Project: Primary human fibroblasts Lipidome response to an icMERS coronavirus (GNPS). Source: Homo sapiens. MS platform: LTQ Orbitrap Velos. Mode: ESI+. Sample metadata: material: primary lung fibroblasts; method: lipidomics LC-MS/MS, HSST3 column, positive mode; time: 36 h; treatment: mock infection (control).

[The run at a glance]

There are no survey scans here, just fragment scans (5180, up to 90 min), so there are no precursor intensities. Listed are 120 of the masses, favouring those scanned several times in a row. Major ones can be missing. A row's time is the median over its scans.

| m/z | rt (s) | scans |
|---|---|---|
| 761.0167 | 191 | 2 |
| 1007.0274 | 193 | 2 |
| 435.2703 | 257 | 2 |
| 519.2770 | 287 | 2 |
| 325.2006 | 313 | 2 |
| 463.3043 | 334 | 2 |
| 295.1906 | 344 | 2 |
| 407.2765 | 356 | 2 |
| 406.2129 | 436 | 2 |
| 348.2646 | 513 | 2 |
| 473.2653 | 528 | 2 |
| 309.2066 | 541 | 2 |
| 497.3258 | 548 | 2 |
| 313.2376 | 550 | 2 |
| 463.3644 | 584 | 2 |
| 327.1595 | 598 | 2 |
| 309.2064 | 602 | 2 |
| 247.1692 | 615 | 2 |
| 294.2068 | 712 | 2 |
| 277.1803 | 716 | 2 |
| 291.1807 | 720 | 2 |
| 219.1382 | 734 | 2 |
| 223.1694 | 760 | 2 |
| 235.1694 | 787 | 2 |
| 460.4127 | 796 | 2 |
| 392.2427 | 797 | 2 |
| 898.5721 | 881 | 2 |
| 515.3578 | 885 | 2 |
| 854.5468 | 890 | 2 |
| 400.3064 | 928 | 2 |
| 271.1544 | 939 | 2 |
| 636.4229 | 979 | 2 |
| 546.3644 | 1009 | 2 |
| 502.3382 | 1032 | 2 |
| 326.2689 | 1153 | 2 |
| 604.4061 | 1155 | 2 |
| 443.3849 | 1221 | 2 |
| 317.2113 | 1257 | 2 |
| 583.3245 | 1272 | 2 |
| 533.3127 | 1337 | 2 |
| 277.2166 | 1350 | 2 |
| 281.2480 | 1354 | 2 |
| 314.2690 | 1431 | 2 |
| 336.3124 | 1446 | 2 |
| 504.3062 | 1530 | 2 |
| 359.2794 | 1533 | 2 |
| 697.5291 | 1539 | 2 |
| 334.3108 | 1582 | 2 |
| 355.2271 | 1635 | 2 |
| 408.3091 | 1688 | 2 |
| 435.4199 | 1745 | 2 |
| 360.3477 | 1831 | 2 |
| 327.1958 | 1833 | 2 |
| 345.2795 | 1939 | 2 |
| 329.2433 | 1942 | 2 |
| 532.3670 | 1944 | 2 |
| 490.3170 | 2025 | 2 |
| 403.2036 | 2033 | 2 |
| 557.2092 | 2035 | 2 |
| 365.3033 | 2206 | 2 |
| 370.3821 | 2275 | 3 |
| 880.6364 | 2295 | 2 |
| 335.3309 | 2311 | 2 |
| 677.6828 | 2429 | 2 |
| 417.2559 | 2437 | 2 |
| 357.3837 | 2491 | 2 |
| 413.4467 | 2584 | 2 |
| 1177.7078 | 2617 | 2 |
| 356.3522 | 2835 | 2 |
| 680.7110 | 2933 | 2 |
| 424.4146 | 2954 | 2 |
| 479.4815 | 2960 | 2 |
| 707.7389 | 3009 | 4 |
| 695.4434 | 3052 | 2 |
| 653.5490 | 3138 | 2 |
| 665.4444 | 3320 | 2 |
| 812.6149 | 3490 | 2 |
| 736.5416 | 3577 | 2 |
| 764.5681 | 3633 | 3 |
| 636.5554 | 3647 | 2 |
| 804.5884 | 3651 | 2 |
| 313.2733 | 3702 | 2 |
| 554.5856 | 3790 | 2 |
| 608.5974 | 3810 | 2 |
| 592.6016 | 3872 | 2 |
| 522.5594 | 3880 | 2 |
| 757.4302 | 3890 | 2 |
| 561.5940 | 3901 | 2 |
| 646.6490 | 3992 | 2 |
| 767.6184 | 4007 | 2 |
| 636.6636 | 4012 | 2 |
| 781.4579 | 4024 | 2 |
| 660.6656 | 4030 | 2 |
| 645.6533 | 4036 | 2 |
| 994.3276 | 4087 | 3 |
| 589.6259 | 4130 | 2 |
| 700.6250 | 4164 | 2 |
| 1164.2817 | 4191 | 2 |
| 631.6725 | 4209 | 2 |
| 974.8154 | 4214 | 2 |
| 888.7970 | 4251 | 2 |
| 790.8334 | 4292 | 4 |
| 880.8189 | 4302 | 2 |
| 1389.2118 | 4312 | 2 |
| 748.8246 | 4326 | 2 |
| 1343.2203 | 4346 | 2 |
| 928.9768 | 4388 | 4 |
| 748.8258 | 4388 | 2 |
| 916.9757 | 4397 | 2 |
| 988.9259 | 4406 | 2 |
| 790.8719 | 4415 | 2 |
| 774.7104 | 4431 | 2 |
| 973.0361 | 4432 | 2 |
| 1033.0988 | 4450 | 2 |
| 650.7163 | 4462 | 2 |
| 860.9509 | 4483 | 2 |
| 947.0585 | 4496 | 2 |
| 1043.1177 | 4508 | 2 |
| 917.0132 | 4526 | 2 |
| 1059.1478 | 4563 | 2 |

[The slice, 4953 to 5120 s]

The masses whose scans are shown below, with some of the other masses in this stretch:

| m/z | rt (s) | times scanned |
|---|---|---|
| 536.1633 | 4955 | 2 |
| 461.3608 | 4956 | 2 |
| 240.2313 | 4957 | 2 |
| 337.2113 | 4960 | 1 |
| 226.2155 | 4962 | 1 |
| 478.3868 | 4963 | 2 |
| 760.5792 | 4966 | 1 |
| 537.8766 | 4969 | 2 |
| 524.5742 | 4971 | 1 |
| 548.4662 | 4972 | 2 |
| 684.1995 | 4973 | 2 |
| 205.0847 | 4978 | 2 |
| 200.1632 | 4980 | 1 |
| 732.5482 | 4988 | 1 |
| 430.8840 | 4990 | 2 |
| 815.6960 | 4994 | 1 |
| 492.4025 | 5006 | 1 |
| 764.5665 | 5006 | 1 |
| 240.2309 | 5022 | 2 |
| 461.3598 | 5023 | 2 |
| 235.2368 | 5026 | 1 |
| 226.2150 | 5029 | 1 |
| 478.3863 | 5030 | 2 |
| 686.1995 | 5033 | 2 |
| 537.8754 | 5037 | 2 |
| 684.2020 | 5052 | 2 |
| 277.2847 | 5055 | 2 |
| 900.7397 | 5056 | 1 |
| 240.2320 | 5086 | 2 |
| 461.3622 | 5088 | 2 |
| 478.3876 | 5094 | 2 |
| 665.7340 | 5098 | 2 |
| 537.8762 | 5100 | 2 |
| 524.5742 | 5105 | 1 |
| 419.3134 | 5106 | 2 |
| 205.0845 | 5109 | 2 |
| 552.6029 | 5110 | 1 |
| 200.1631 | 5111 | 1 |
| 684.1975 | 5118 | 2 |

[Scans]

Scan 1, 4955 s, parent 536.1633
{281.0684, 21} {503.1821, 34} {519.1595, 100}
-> Likely siloxane background ion. This scan alone may not settle the call.

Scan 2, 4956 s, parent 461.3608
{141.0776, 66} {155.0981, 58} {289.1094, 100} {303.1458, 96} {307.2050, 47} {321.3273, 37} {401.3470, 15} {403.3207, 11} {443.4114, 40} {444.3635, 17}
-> Ion formula probably C29H49O4+. This scan alone may not settle the call. Much of the strong signal is not assigned to this ion.

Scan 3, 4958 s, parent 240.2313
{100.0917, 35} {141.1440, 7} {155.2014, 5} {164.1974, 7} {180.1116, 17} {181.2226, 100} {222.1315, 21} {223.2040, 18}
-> Ion formula probably C15H30NO+. This scan alone may not settle the call. Much of the strong signal is not assigned to this ion.

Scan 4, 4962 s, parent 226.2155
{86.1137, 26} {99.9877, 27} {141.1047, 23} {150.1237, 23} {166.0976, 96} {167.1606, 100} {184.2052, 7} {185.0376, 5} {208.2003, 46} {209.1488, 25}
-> Ion formula probably C14H28NO+. This scan alone may not settle the call. Much of the strong signal is not assigned to this ion.

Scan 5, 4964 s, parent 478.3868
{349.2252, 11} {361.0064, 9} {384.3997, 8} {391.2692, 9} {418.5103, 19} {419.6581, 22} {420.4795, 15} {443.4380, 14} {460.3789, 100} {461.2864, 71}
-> Ion formula probably C29H52NO4+. This scan alone may not settle the call.

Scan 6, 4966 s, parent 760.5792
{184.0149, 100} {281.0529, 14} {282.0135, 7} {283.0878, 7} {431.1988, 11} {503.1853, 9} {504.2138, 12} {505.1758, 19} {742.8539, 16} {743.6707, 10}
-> Ion formula probably C42H83NO8P+. This scan alone may not settle the call.
Assigned peaks:
  184.0149 C7H7NO3P+

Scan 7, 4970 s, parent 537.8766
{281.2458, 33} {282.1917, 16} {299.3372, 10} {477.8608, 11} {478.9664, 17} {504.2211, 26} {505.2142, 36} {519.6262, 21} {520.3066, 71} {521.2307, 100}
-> Likely inorganic or metal-containing ion. This scan alone may not settle the call.

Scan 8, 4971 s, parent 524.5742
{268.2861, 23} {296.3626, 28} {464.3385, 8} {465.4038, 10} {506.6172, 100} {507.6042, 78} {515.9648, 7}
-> Likely inorganic or metal-containing ion.

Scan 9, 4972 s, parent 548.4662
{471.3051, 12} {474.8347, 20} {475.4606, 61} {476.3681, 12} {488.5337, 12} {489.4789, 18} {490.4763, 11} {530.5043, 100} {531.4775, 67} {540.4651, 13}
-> Ion formula probably C34H62NO4+. This scan alone may not settle the call.

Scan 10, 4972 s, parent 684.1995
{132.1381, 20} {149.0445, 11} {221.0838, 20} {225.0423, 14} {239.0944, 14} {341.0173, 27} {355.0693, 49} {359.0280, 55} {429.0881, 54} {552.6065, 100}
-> Likely siloxane background ion.

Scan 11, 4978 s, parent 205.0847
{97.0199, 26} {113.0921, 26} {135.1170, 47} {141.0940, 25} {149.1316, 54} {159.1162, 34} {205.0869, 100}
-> Ion formula probably C12H13O3+. This scan alone may not settle the call.

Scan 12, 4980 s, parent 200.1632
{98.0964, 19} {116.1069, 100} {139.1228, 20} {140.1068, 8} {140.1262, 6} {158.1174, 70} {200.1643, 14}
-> Ion C11H22NO2+, likely [M+H]+ of C11H21NO2; structure open.
Assigned peaks:
  98.0964 C6H12N+
  116.1069 C6H14NO+
  140.1068 C8H14NO+
  158.1174 C8H16NO2+
  200.1643 C11H22NO2+ (precursor)

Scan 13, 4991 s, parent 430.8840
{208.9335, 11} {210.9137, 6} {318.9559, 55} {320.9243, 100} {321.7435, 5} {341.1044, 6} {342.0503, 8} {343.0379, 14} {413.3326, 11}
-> Likely inorganic or metal-containing ion. This scan alone may not settle the call.

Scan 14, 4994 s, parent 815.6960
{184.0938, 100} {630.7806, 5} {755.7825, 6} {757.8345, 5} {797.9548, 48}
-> Ion formula probably C47H96N2O6P+. This scan alone may not settle the call.

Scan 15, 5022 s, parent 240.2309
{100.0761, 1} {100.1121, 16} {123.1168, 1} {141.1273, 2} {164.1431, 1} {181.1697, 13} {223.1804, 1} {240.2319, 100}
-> Ion formula probably C15H30NO+.
Assigned peaks:
  100.0761 C5H10NO+
  100.1121 C6H14N+
  123.1168 C9H15+
  141.1273 C9H17O+
  240.2319 C15H30NO+ (precursor)

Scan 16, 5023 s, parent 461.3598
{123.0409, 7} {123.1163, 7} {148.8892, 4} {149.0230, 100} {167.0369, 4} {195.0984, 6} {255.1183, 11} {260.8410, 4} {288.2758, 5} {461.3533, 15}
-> Ion C29H49O4+, likely [M+H]+ of C29H48O4; structure open. This scan alone may not settle the call.
Assigned peaks:
  123.1163 C9H15+
  149.0230 C8H5O3+
Possible structures for C29H48O4 [M+H]+ (probability):
  1-O-decyl 2-O-undecyl benzene-1,2-dicarboxylate, CCCCCCCCCCCOC(=O)c1ccccc1C(=O)OCCCCCCCCCC 0.09
  2-henicosoxycarbonylbenzoic acid, CCCCCCCCCCCCCCCCCCCCCOC(=O)c1ccccc1C(=O)O 0.05
  something else 0.86

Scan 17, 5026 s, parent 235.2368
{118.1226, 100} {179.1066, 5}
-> Ion formula probably C12H31N2O2+. This scan alone may not settle the call.
Assigned peaks:
  118.1226 C6H16NO+

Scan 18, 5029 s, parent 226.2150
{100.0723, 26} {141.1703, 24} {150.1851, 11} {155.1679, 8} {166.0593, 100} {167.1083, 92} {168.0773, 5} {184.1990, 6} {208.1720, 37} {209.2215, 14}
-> Ion formula probably C14H28NO+. This scan alone may not settle the call. Much of the strong signal is not assigned to this ion.

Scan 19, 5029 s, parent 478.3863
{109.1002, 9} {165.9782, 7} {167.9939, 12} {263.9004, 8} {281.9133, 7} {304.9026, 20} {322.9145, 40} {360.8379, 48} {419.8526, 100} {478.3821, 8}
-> Ion formula probably C29H52NO4+. This scan alone may not settle the call. Much of the strong signal is not assigned to this ion.

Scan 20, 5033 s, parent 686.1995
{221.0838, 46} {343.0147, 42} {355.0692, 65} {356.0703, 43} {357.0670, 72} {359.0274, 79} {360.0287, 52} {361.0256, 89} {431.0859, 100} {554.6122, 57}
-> Likely siloxane background ion.

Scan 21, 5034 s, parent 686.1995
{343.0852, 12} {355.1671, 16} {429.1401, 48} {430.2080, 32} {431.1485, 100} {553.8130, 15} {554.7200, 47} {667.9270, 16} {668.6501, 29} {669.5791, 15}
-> Likely siloxane background ion. This scan alone may not settle the call.

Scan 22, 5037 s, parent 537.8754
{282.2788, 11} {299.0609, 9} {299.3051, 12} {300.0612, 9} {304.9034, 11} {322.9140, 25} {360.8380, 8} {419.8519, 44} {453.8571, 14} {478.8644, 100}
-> Likely inorganic or metal-containing ion.

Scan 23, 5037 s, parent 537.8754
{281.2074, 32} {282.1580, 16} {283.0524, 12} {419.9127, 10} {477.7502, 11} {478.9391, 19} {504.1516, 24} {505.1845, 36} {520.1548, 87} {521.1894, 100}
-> Likely inorganic or metal-containing ion. This scan alone may not settle the call.

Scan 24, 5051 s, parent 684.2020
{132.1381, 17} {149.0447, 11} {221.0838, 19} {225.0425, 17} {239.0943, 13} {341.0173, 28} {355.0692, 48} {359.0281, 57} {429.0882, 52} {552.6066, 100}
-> Likely siloxane background ion.

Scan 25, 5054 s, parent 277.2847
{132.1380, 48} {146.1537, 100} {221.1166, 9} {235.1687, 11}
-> By mass alone: 146.1537 C8H20NO+, 132.1380 C7H18NO+.

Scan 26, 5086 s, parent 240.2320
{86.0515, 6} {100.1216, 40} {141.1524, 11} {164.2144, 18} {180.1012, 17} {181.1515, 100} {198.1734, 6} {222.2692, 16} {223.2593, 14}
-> Ion formula probably C15H30NO+. This scan alone may not settle the call. Much of the strong signal is not assigned to this ion.

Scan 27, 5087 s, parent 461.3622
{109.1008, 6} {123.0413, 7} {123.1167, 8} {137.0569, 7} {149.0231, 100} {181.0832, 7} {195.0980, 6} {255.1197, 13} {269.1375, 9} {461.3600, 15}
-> Ion C29H49O4+, likely [M+H]+ of C29H48O4; structure open. Likely class: Benzene and substituted derivatives. This scan alone may not settle the call.
Assigned peaks:
  109.1008 C8H13+
  123.1167 C9H15+
  149.0231 C8H5O3+
  461.3600 C29H49O4+ (precursor)
Possible structures for C29H48O4 [M+H]+ (probability):
  1-O-decyl 2-O-undecyl benzene-1,2-dicarboxylate, CCCCCCCCCCCOC(=O)c1ccccc1C(=O)OCCCCCCCCCC 0.19
  2-henicosoxycarbonylbenzoic acid, CCCCCCCCCCCCCCCCCCCCCOC(=O)c1ccccc1C(=O)O 0.09
  something else 0.72

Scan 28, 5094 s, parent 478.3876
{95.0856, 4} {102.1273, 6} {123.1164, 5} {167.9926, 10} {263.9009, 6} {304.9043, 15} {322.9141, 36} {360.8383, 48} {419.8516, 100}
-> Ion formula probably C29H52NO4+. This scan alone may not settle the call. Much of the strong signal is not assigned to this ion.

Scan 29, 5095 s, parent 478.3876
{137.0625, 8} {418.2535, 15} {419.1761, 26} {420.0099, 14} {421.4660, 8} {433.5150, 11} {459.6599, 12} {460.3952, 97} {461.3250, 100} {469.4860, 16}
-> Ion formula probably C29H52NO4+. This scan alone may not settle the call. Much of the strong signal is not assigned to this ion.

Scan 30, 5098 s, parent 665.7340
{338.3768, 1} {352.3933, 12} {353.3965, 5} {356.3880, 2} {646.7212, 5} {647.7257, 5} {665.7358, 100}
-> Likely inorganic or metal-containing ion. This scan alone may not settle the call.

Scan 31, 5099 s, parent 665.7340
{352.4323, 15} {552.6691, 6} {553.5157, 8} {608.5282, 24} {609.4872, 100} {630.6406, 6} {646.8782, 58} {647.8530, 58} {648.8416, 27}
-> Likely inorganic or metal-containing ion. This scan alone may not settle the call.

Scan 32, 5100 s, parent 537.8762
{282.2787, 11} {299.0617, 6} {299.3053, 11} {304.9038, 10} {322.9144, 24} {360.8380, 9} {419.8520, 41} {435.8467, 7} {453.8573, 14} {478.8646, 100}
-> Likely inorganic or metal-containing ion.

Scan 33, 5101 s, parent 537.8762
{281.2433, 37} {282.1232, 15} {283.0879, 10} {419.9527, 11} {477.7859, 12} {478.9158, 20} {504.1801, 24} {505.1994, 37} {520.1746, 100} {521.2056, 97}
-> Likely inorganic or metal-containing ion. This scan alone may not settle the call.

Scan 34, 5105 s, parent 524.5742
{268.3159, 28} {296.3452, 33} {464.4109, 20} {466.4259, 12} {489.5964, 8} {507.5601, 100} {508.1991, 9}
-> Ion formula probably C35H74NO+.

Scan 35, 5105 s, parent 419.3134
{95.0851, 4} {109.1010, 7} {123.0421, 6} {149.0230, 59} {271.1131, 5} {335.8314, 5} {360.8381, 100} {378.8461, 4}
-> Ion formula probably C26H43O4+. This scan alone may not settle the call. Much of the strong signal is not assigned to this ion.

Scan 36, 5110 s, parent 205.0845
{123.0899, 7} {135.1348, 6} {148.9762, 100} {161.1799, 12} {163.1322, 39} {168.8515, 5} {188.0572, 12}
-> Neutral losses: NH3 to 188.0572.

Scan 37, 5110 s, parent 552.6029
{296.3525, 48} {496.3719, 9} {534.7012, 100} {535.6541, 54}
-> Likely inorganic or metal-containing ion.

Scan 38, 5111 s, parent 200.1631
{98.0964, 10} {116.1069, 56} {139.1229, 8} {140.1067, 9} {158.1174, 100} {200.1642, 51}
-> Ion C11H22NO2+, likely [M+H]+ of C11H21NO2; structure open.
Assigned peaks:
  98.0964 C6H12N+
  116.1069 C6H14NO+
  140.1067 C8H14NO+
  158.1174 C8H16NO2+
  200.1642 C11H22NO2+ (precursor)

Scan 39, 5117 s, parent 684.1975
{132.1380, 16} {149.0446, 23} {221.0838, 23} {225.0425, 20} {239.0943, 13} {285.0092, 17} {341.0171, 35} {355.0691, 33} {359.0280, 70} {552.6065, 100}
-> Likely siloxane background ion.

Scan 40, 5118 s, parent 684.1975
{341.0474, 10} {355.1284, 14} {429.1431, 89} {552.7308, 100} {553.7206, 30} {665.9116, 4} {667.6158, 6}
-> Likely siloxane background ion. This scan alone may not settle the call.

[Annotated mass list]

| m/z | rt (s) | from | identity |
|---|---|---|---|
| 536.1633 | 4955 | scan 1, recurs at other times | probably a siloxane background ion (perhaps background, or a peak's tail) |
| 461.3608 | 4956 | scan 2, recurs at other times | tentatively C29H49O4+ (the spectrum may be mixed) (perhaps background, or a peak's tail) |
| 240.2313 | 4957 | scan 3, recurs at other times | tentatively C15H30NO+ (the spectrum may be mixed) (perhaps background, or a peak's tail) |
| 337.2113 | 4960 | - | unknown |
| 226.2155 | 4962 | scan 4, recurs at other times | tentatively C14H28NO+ (the spectrum may be mixed) (perhaps background, or a peak's tail) |
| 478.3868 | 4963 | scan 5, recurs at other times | tentatively C29H52NO4+ (perhaps background, or a peak's tail) |
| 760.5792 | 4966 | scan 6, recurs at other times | tentatively C42H83NO8P+ (perhaps background, or a peak's tail) |
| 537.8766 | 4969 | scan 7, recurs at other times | probably an inorganic or metal-containing ion (perhaps background, or a peak's tail) |
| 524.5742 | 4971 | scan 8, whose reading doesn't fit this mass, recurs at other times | unknown (perhaps background, or a peak's tail) |
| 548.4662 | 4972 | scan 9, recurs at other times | tentatively C34H62NO4+ (perhaps background, or a peak's tail) |
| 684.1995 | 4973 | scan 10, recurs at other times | probably a siloxane background ion (perhaps background, or a peak's tail) |
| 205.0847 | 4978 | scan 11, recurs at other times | tentatively C12H13O3+ (perhaps background, or a peak's tail) |
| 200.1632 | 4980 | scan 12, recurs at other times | probably C11H21NO2 [M+H]+ (perhaps background, or a peak's tail) |
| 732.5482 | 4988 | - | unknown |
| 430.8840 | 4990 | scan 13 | probably an inorganic or metal-containing ion |
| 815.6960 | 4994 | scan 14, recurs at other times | tentatively C47H96N2O6P+ (perhaps background, or a peak's tail) |
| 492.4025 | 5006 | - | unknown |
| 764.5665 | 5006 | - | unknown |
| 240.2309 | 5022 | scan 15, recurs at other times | tentatively C15H30NO+ (perhaps background, or a peak's tail) |
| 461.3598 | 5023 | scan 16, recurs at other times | probably C29H48O4 [M+H]+ (perhaps background, or a peak's tail) |
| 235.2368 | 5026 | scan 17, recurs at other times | tentatively C12H31N2O2+ (perhaps background, or a peak's tail) |
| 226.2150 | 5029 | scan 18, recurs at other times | tentatively C14H28NO+ (the spectrum may be mixed) (perhaps background, or a peak's tail) |
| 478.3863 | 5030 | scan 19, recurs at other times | tentatively C29H52NO4+ (the spectrum may be mixed) (perhaps background, or a peak's tail) |
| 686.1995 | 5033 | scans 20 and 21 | probably a siloxane background ion |
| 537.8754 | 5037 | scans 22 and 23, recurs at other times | probably an inorganic or metal-containing ion (perhaps background, or a peak's tail) |
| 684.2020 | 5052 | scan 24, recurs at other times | probably a siloxane background ion (perhaps background, or a peak's tail) |
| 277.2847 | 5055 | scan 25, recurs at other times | unknown (perhaps background, or a peak's tail) |
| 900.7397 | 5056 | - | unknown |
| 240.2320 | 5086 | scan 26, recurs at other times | tentatively C15H30NO+ (the spectrum may be mixed) (perhaps background, or a peak's tail) |
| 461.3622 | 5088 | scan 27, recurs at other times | probably C29H48O4 [M+H]+ (perhaps background, or a peak's tail) |
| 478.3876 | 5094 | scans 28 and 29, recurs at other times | tentatively C29H52NO4+ (the spectrum may be mixed) (perhaps background, or a peak's tail) |
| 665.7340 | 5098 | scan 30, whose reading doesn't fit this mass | unknown |
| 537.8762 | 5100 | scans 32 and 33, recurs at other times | probably an inorganic or metal-containing ion (perhaps background, or a peak's tail) |
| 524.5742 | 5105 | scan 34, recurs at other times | tentatively C35H74NO+ (perhaps background, or a peak's tail) |
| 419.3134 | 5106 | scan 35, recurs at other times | tentatively C26H43O4+ (the spectrum may be mixed) (perhaps background, or a peak's tail) |
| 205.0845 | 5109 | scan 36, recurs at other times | unknown (perhaps background, or a peak's tail) |
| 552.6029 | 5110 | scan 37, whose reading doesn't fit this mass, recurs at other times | unknown (perhaps background, or a peak's tail) |
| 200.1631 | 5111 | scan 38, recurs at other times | probably C11H21NO2 [M+H]+ (perhaps background, or a peak's tail) |
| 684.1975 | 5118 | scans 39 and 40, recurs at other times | probably a siloxane background ion (perhaps background, or a peak's tail) |